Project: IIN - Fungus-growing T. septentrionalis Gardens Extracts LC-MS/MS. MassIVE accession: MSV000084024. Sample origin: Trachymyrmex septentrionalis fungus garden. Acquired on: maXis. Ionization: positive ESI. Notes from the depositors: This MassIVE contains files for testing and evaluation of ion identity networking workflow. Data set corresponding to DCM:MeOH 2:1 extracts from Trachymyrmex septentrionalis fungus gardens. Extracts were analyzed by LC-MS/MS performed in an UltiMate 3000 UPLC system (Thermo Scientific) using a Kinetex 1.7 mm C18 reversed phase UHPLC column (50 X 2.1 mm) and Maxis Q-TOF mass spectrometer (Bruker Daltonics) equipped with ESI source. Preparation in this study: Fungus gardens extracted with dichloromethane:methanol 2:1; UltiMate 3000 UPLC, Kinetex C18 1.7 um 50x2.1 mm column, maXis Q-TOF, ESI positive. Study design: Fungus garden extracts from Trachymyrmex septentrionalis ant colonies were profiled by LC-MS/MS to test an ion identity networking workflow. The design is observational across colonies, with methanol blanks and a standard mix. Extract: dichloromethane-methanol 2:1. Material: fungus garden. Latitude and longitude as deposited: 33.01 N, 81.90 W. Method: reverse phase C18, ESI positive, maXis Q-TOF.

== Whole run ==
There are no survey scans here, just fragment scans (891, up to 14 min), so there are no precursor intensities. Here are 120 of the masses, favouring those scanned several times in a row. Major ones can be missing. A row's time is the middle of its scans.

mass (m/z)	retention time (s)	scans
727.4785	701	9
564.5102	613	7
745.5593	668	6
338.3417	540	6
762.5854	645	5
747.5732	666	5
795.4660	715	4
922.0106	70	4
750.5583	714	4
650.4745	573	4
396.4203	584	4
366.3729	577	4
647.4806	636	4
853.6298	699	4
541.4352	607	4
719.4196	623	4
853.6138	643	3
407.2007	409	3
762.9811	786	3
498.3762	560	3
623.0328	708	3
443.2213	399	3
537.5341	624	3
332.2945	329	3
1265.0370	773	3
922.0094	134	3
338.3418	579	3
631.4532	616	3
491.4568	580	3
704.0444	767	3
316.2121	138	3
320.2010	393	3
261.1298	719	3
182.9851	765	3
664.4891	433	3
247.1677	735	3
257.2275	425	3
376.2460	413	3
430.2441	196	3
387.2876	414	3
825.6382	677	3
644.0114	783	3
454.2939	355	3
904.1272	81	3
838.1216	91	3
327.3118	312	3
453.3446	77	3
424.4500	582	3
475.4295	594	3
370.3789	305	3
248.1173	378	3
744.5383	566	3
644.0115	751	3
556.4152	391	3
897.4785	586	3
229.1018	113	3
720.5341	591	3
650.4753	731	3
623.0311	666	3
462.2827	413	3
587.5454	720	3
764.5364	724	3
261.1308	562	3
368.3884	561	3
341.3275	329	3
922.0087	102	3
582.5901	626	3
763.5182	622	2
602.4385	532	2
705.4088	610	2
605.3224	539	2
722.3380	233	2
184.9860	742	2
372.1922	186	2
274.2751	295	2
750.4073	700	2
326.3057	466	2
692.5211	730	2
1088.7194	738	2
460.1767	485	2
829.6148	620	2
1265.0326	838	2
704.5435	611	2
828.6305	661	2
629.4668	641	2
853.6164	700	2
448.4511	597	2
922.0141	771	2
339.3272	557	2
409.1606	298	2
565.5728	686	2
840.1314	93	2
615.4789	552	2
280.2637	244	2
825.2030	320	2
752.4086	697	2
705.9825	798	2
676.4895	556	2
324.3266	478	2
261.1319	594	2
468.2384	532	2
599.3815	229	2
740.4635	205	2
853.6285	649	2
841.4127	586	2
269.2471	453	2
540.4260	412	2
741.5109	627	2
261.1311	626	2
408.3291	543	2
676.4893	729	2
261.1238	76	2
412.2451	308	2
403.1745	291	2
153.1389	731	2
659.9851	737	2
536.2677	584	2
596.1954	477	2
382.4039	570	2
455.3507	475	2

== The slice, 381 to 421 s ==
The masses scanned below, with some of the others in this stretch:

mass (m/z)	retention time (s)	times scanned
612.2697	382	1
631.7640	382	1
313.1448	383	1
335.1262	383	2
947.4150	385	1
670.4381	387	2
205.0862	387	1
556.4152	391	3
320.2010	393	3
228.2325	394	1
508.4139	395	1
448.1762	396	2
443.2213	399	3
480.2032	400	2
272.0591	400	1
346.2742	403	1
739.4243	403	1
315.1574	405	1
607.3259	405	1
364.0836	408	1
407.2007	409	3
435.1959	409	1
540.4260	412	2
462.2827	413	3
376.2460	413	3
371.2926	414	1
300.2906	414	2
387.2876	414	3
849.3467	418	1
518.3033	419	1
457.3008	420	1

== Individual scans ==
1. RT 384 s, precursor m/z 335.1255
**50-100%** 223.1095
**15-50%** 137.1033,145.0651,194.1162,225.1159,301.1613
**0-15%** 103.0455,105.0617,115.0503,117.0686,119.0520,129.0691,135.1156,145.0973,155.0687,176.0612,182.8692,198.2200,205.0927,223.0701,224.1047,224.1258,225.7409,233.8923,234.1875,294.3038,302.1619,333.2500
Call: Tentative composition C19H20NaO4+. Some main peaks are unassigned, so the spectrum may be mixed.

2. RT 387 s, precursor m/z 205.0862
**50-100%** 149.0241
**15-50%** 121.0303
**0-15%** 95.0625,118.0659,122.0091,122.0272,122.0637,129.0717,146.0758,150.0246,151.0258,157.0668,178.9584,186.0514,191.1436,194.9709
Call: The ion is C12H13O3+. Confidence 0.94.
Peak formulas, by exact mass:
- 149.0241 C8H5O3+ (loss of C4H8)

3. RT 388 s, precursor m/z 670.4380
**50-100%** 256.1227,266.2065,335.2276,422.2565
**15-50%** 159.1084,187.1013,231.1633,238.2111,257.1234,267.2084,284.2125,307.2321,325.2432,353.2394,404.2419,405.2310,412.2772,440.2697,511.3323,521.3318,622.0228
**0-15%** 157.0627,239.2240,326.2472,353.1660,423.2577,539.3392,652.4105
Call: C33H60N5O9+; most likely C33H59N5O9 as [M+H]+. No structure assigned. Confidence 0.75. Likely class: Peptidomimetics.
Ranked candidates for C33H59N5O9 [M+H]+:
- Stephensiolide I, CCCCCCCCCCCC(=O)NC1C(=O)NC(CO)C(=O)NC(CO)C(=O)NC(C(C)C)C(=O)NC(C(C)CC)C(=O)OC1C 0.43
- not listed 0.57
Peak formulas, by exact mass:
- 239.2240 C13H27N4+
- 266.2065 C11H28N3O4+
- 284.2125 C18H26N3+
- 307.2321 C13H31N4O4+
- 325.2432 C13H33N4O5+
- 335.2276 C14H31N4O5+
- 353.2394 C14H33N4O6+
- 405.2310 C17H33N4O7+
- 422.2565 C23H36NO6+
- 440.2697 C17H38N5O8+
- 511.3323 C22H47N4O9+
- 521.3318 C27H45N4O6+
- 539.3392 C27H47N4O7+

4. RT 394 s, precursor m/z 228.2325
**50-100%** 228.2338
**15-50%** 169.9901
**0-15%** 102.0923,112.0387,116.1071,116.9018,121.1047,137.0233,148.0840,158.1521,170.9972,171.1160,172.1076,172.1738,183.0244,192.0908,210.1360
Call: Tentative composition C14H30NO+. This scan alone may not settle the call.

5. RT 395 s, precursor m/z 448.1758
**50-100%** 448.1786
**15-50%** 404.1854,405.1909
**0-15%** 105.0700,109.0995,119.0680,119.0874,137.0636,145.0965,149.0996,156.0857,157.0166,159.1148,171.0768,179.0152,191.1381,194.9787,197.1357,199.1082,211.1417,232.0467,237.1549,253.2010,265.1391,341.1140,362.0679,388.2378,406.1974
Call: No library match. No confident formula. Losses from the precursor: CO2 to 404.1854. Low-mass fragments fit 145.0965 C6H13N2O2+, 105.0700 C8H9+.

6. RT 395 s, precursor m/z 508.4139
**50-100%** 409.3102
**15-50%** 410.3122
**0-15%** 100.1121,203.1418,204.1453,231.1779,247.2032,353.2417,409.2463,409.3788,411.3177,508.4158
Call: Tentative composition C34H54NO2+. Confidence 0.60.
Peak formulas, by exact mass:
- 100.1121 C6H14N+
- 203.1418 C14H19O+
- 409.3102 C28H41O2+ (loss of C6H13N)
- 508.4158 C34H54NO2+ (precursor)

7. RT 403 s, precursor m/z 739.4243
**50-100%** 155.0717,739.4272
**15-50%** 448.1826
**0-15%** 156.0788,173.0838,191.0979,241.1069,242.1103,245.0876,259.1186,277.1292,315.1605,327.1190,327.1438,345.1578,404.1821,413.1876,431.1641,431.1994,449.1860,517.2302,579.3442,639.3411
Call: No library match. No confident formula.

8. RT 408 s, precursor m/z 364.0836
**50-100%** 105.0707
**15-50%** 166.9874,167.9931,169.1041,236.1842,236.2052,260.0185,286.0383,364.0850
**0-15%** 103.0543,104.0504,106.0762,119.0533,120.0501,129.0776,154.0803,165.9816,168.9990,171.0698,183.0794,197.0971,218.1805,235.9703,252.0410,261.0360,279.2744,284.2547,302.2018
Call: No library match. Candidate ion formulas, none certain: C17H18NO6S+ 0.30. Losses from the precursor: C6H6 to 286.0383. Low-mass fragments fit 105.0707 C8H9+, 104.0504 C7H6N+, 103.0543 C8H7+.

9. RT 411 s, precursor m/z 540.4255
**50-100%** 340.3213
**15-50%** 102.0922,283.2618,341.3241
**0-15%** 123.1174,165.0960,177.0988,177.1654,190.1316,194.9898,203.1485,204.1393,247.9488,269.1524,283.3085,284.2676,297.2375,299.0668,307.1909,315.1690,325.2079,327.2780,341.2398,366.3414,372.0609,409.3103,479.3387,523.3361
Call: C31H58NO6+; most likely C31H57NO6 as [M+H]+. No structure assigned. Confidence 0.77. Likely class: Fatty Acyls.
Ranked candidates for C31H57NO6 [M+H]+:
- CCCCCCCCCCCCCCCC(=O)OCCN1C(C)(C)CC(OC(=O)CCC(=O)O)CC1(C)C (in silico) 0.23
- not listed 0.77
Peak formulas, by exact mass:
- 102.0922 C5H12NO+
- 123.1174 C9H15+
- 283.2618 C18H35O2+
- 340.3213 C21H42NO2+
- 409.3103 C28H41O2+

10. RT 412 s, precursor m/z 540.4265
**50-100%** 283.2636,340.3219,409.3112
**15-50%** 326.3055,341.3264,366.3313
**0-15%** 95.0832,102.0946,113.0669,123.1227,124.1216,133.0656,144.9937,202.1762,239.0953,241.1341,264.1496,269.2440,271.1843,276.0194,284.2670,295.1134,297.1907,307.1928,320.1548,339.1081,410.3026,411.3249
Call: Tentative composition C31H58NO6+. Confidence 0.61.
Peak formulas, by exact mass:
- 133.0656 C9H9O+
- 283.2636 C18H35O2+
- 326.3055 C20H40NO2+
- 340.3219 C21H42NO2+
- 409.3112 C28H41O2+
- 411.3249 C28H43O2+

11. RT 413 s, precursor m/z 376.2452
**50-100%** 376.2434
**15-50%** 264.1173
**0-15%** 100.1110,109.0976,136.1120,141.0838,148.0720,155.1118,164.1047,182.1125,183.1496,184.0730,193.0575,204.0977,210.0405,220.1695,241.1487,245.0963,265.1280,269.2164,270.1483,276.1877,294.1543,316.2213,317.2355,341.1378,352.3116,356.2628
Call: Tentative composition C20H35NNaO4+. This scan alone may not settle the call.

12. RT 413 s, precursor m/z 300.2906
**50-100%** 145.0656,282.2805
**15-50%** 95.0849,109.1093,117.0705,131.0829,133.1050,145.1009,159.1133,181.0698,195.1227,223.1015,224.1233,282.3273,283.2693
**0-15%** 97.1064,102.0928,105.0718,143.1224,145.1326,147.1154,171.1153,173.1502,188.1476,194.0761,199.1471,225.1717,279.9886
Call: Tentative composition C18H38NO2+. Some main peaks are unassigned, so the spectrum may be mixed.

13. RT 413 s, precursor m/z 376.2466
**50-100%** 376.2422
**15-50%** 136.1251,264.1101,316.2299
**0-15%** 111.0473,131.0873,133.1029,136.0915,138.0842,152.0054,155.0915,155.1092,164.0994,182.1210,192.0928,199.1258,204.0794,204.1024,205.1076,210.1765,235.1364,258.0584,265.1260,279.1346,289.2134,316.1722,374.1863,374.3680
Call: Tentative composition C20H35NNaO4+. This scan alone may not settle the call.

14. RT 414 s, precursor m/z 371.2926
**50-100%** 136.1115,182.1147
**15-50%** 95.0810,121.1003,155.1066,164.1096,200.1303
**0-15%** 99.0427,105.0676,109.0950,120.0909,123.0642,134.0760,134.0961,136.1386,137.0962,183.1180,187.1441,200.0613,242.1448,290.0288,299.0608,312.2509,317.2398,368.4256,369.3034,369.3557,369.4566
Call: Tentative composition C20H39N2O4+. Confidence 0.57.
Peak formulas, by exact mass:
- 99.0427 C5H7O2+
- 121.1003 C9H13+
- 123.0642 C4H11O4+
- 134.0961 C9H12N+
- 136.1115 C9H14N+
- 137.0962 C9H13O+
- 155.1066 C9H15O2+
- 187.1441 C9H19N2O2+
- 312.2509 C18H34NO3+ (loss of C2H5NO)

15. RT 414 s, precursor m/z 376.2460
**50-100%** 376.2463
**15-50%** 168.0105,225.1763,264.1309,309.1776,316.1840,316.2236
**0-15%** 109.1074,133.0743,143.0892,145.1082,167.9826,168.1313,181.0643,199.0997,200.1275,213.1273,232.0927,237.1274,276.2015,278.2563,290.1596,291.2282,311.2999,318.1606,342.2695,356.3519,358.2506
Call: Tentative composition C20H35NNaO4+. This scan alone may not settle the call.

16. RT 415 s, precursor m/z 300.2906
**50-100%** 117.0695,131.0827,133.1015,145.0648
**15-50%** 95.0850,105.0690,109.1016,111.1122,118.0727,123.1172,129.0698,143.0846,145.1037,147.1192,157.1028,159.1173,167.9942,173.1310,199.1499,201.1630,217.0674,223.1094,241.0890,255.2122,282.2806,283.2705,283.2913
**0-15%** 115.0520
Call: Tentative composition C18H38NO2+. Some main peaks are unassigned, so the spectrum may be mixed.

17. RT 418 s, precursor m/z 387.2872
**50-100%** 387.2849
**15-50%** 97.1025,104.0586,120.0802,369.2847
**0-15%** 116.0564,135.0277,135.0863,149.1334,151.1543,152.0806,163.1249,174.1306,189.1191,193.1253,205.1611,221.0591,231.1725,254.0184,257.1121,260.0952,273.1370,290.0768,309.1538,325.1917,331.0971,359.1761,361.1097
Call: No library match. No confident formula. Low-mass fragments fit 149.1334 C11H17+, 97.1025 C7H13+.

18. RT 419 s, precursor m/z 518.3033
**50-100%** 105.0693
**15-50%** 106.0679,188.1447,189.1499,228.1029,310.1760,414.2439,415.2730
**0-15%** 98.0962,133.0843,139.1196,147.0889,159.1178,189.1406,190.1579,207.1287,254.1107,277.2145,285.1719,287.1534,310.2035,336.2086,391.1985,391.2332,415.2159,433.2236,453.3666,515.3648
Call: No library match. No confident formula. Low-mass fragments fit 159.1178 C12H15+, 98.0962 C6H12N+.

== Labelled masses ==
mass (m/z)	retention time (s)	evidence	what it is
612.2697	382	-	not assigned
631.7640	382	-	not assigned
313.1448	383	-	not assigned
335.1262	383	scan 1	tentatively C19H20NaO4+ (the spectrum may be mixed)
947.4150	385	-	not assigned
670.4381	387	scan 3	probably C33H59N5O9 [M+H]+
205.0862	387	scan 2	C12H13O3+
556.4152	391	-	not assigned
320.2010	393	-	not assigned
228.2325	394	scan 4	tentatively C14H30NO+
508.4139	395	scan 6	tentatively C34H54NO2+
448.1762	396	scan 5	not assigned
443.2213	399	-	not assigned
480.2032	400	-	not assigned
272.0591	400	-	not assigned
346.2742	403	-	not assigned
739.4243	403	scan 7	not assigned
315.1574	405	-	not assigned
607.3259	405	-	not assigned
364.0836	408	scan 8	not assigned
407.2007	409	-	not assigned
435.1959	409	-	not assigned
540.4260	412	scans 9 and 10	probably C31H57NO6 [M+H]+
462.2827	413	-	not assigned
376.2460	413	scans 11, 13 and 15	tentatively C20H35NNaO4+
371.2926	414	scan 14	tentatively C20H39N2O4+
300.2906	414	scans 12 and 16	tentatively C18H38NO2+ (the spectrum may be mixed)
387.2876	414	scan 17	not assigned
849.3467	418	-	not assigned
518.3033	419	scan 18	not assigned
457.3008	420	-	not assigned